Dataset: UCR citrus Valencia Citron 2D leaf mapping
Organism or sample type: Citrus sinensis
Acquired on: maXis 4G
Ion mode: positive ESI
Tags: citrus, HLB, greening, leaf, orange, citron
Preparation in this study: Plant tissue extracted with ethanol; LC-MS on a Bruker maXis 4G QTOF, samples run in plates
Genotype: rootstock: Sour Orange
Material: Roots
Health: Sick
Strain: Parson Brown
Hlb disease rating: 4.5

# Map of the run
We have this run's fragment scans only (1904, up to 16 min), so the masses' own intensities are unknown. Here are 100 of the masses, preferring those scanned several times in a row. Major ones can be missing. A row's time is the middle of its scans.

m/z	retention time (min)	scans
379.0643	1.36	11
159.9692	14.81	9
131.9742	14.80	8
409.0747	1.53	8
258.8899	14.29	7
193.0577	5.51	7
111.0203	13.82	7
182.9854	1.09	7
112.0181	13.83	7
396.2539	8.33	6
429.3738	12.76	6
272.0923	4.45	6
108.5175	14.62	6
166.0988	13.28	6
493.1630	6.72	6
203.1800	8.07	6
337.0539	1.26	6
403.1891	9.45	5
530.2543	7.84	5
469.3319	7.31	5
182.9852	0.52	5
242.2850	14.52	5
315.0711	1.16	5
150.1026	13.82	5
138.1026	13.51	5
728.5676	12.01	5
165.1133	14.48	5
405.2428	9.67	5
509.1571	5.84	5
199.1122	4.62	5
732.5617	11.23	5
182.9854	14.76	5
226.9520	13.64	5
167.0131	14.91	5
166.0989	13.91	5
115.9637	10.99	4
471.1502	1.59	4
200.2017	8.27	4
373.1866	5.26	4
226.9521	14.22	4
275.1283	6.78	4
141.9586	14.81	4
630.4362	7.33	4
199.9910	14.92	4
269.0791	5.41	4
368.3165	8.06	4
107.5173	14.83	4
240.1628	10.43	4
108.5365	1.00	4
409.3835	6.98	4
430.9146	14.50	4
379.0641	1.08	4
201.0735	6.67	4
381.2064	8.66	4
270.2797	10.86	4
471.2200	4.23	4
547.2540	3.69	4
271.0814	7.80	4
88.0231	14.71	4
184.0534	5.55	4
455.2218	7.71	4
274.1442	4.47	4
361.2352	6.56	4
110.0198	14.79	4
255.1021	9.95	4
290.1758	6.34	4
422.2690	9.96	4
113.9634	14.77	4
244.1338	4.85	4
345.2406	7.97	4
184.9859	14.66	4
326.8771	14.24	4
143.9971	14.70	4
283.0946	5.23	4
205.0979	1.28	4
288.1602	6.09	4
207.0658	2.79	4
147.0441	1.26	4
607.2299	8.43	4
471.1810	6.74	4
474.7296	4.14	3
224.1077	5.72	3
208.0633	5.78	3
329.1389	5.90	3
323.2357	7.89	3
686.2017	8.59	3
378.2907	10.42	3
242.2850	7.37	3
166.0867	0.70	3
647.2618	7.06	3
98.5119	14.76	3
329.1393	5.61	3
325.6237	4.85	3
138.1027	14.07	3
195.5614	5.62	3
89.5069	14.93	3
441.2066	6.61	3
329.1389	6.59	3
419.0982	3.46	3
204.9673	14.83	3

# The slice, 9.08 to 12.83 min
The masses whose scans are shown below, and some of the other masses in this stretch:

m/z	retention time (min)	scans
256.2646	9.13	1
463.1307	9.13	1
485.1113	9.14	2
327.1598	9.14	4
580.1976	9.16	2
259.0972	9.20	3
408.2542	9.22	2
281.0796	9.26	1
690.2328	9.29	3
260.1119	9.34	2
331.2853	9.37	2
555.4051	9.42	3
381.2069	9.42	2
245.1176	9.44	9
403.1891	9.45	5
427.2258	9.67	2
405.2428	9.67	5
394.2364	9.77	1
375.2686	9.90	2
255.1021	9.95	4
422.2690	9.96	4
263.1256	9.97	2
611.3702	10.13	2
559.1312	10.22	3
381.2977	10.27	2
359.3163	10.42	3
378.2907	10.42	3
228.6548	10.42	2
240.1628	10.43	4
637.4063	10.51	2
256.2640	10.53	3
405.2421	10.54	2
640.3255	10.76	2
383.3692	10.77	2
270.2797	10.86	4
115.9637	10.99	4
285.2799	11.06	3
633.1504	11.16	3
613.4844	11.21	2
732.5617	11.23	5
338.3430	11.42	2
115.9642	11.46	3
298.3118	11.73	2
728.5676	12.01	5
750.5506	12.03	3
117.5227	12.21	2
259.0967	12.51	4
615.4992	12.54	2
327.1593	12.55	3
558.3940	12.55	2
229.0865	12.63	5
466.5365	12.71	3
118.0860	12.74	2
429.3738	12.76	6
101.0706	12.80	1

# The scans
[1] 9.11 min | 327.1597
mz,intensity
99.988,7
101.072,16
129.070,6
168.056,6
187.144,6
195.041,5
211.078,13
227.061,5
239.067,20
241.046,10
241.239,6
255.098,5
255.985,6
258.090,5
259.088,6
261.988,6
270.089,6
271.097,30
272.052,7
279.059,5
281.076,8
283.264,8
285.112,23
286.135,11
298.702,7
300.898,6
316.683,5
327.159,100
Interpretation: Tentative composition C20H23O4+.

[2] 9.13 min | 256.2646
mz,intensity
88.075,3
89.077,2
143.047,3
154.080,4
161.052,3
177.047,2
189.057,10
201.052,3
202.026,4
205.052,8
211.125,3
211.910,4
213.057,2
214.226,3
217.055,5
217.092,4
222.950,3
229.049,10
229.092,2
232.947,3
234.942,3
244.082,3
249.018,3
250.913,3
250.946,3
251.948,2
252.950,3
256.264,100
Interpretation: Tentative composition C16H34NO+. A better scan would help confirm this.

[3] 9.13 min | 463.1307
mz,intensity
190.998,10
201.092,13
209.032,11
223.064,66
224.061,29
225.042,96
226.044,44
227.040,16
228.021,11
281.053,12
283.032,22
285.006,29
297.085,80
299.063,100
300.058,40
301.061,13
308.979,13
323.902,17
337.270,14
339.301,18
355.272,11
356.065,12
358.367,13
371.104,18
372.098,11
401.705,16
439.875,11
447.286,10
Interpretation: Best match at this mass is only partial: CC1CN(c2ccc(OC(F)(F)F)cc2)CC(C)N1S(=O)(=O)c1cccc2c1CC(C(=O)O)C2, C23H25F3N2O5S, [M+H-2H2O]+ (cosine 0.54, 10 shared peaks). No confident formula.

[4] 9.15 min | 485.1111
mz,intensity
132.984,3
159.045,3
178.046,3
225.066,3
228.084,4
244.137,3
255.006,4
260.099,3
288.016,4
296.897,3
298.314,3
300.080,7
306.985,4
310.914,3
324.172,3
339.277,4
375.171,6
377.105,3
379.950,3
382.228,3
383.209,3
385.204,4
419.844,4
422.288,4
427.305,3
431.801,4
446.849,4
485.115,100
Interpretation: Composition C23H21F3N2NaO3S+; not identified further. Another ion of the same compound would help confirm this.

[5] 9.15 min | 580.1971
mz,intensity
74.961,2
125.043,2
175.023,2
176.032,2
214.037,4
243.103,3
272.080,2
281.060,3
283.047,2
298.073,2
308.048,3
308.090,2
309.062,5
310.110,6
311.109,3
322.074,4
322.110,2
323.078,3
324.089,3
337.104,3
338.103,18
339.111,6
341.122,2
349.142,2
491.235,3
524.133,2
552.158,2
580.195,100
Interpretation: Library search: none. Tentative formulas, best first: C22H34N3O15+, score 0.11. Mass differences fit C4H8 to 524.133.

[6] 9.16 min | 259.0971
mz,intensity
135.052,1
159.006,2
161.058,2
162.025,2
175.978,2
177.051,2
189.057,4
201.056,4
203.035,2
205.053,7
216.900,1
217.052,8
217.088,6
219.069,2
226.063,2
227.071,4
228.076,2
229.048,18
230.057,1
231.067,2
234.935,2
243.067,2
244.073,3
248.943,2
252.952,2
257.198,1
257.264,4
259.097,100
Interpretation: Likely formula C15H14O4 ([M+H]+, ion C15H15O4+). (p = 0.84).
Possible structures for C15H14O4 [M+H]+ (probability): Xanthoxyletin, COc1c2c(cc3oc(=O)ccc13)OC(C)(C)C=C2, p=0.24; 5-Methoxyseselin, COc1cc2c(c3oc(=O)ccc13)C=CC(C)(C)O2, p=0.07; something else, p=0.69
Peak formulas, by exact mass: 259.097: C15H15O4+ (precursor); 243.067: C14H11O4+; 231.067: C13H11O4+; 229.048: C13H9O4+; 227.071: C14H11O3+; 217.088: C13H13O3+; 203.035: C11H7O4+; 201.056: C12H9O3+; 161.058: C10H9O2+

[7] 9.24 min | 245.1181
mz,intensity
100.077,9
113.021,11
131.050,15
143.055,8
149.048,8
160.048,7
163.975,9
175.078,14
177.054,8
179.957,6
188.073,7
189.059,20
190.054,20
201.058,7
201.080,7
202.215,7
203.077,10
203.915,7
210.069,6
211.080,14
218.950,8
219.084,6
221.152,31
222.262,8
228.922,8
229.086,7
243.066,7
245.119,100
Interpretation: Composition C15H17O3+; not identified further. A better scan would help confirm this. Much of the strong signal is not assigned to this ion.

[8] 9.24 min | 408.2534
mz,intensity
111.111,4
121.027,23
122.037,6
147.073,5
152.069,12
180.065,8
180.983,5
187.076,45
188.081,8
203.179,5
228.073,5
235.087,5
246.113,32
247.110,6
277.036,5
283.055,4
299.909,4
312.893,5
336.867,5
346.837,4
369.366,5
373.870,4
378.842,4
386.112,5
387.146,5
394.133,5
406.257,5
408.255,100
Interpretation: Tentative composition C26H34NO3+. A better scan would help confirm this. (p = 0.77).
Peak formulas, by exact mass: 408.255: C26H34NO3+ (precursor); 247.110: C18H15O+; 246.113: C14H16NO3+; 203.179: C15H23+; 187.076: C12H11O2+; 180.065: C9H10NO3+; 152.069: C8H10NO2+

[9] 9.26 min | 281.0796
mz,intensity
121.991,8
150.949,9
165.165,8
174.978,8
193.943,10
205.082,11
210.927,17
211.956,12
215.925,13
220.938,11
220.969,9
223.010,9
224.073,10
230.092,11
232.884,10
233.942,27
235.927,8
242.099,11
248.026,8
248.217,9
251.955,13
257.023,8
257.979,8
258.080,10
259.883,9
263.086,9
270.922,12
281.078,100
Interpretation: Composition C15H14NaO4+; not identified further. Another ion of the same compound would help confirm this.

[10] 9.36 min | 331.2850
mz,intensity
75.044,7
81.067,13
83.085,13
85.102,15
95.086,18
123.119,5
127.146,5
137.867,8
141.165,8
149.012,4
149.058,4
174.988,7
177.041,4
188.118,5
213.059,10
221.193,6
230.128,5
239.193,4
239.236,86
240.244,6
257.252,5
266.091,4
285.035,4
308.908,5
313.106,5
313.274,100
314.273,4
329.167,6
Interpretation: A weak lead: MG 16:0, C19H38O4, [M+H]+. (p = 0.69).
Peak formulas, by exact mass: 313.274: C19H37O3+; 239.236: C16H31O+; 95.086: C7H11+; 85.102: C6H13+; 83.085: C6H11+; 75.044: C3H7O2+

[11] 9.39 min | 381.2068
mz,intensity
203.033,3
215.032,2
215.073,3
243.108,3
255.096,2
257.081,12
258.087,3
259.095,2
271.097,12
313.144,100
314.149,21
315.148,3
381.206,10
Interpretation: Likely formula C24H28O4 ([M+H]+, ion C24H29O4+). (p = 0.87). Likely class: Coumarins and derivatives.
Possible structures for C24H28O4 [M+H]+ (probability): Ponfolin, C=CC(C)(C)Oc1c2c(c(C(C)(C)C=C)c3oc(=O)ccc13)OC(C)(C)C=C2, p=0.48; Clausarin, C=CC(C)(C)c1cc2c(O)c3c(c(C(C)(C)C=C)c2oc1=O)OC(C)(C)C=C3, p=0.06; something else, p=0.46
Peak formulas, by exact mass: 381.206: C24H29O4+ (precursor); 313.144: C19H21O4+; 271.097: C16H15O4+; 257.081: C15H13O4+

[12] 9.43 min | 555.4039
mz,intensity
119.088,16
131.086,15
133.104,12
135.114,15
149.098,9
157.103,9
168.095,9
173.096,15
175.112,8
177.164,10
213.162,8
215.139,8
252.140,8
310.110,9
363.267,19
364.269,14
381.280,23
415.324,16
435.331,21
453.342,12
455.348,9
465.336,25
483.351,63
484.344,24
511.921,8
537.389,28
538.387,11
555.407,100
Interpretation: Tentative composition C35H55O5+. (p = 0.61).
Peak formulas, by exact mass: 555.407: C35H55O5+ (precursor); 537.389: C35H53O4+; 483.351: C31H47O4+; 465.336: C31H45O3+; 455.348: C30H47O3+; 415.324: C27H43O3+; 381.280: C26H37O2+; 363.267: C26H35O+; 213.162: C16H21+; 177.164: C13H21+; 175.112: C12H15O+; 173.096: C12H13O+; 131.086: C10H11+

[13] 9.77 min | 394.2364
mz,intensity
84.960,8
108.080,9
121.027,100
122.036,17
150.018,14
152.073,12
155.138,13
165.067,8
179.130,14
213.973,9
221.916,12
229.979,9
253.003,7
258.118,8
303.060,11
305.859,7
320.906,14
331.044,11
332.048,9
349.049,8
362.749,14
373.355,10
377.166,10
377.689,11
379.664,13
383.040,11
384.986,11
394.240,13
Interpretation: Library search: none. Tentative formulas, best first: C25H32NO3+, score 0.13.

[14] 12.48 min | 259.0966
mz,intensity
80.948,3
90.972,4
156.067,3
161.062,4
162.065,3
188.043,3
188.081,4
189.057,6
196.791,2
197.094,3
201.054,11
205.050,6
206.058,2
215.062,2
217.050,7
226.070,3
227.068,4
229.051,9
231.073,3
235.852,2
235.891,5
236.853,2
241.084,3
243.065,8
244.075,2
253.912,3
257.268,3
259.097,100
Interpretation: Composition C15H15O4+; not identified further.

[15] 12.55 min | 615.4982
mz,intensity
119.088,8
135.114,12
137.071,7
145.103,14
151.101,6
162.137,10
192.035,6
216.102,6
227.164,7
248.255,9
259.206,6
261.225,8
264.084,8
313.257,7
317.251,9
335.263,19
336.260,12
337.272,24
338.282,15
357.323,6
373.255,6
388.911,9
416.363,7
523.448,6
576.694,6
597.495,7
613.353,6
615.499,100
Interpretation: Composition C39H67O5+; not identified further. A better scan would help confirm this.

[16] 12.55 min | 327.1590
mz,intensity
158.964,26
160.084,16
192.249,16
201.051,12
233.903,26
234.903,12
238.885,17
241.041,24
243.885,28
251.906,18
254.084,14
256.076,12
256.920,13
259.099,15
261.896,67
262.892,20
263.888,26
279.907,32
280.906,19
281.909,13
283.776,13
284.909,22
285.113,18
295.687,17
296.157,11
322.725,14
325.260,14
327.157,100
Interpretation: Tentative composition C20H23O4+. A better scan would help confirm this. Much of the strong signal is not assigned to this ion.

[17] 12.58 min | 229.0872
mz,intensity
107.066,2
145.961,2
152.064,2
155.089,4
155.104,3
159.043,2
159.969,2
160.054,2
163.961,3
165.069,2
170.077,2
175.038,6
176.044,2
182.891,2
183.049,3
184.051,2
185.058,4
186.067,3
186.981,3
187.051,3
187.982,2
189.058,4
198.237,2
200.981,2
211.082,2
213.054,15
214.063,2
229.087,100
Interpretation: Tentative composition C14H13O3+.

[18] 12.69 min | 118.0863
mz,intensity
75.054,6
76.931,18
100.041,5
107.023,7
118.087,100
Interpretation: Tentative composition C5H12NO2+.

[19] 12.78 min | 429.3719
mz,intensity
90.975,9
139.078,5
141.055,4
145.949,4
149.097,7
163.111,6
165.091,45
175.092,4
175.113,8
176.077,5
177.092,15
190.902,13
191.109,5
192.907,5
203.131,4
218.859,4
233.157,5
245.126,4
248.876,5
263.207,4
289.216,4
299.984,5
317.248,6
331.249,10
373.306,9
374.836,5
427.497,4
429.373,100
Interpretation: Tentative composition C29H49O2+. (p = 0.76).
Peak formulas, by exact mass: 429.373: C29H49O2+ (precursor); 317.248: C21H33O2+; 289.216: C19H29O2+; 177.092: C11H13O2+; 175.113: C12H15O+; 165.091: C10H13O2+; 163.111: C11H15O+; 149.097: C10H13O+

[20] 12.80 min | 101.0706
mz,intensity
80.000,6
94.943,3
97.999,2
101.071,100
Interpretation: Tentative composition C4H9N2O+.

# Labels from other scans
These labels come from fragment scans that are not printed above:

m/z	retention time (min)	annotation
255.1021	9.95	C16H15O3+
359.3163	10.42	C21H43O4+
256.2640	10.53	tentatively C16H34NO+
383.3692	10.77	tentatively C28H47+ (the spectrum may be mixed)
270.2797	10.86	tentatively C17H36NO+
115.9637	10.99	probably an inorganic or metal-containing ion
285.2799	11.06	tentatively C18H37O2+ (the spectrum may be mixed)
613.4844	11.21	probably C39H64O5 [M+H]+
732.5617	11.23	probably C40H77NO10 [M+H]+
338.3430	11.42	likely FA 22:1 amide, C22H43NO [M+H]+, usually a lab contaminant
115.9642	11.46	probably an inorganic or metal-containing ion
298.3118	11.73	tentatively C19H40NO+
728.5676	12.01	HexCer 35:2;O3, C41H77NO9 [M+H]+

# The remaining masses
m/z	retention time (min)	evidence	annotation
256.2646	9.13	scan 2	tentatively C16H34NO+
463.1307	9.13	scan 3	unassigned
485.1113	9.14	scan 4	probably C23H21F3N2NaO3S+
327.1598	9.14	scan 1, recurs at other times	tentatively C20H23O4+ (perhaps background, or a peak's tail)
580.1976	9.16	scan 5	unassigned
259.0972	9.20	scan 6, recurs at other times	probably C15H14O4 [M+H]+ (perhaps background, or a peak's tail)
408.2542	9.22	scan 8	tentatively C26H34NO3+
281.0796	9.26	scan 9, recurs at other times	probably C15H14NaO4+ (perhaps background, or a peak's tail)
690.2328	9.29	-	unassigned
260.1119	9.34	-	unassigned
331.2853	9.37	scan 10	tentatively MG 16:0, C19H38O4 [M+H]+
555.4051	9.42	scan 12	tentatively C35H55O5+
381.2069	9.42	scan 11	probably C24H28O4 [M+H]+
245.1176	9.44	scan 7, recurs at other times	probably C15H17O3+ (the spectrum may be mixed) (perhaps background, or a peak's tail)
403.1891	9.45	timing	probably [M+Na]+ of the molecule that gives 381.2069 (C24H28O4)
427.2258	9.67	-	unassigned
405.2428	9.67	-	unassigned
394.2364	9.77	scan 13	unassigned
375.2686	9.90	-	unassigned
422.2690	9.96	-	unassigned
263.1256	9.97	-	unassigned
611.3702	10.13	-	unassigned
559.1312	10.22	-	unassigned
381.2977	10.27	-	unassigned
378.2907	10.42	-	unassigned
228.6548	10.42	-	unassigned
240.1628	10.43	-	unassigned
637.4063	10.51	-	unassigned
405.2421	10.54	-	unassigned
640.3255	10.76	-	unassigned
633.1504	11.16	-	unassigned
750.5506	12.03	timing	probably [M+Na]+ of the molecule that gives 728.5676 (HexCer 35:2;O3)
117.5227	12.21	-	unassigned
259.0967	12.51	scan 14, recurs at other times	probably C15H15O4+ (perhaps background, or a peak's tail)
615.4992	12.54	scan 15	probably C39H67O5+
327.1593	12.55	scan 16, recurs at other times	tentatively C20H23O4+ (the spectrum may be mixed) (perhaps background, or a peak's tail)
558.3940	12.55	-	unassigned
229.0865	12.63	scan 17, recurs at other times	tentatively C14H13O3+ (perhaps background, or a peak's tail)
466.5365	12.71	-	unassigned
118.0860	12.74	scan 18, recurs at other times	tentatively C5H12NO2+ (perhaps background, or a peak's tail)
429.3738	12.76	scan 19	tentatively C29H49O2+
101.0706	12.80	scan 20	tentatively C4H9N2O+

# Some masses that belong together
- At 9.42 min, 2 masses probably come from one molecule, C24H28O4: 381.2069 [M+H]+ and 403.1891 [M+Na]+.
- At 12.01 min, 2 masses probably come from one molecule, HexCer 35:2;O3 (C41H77NO9): 728.5676 [M+H]+ and 750.5506 [M+Na]+.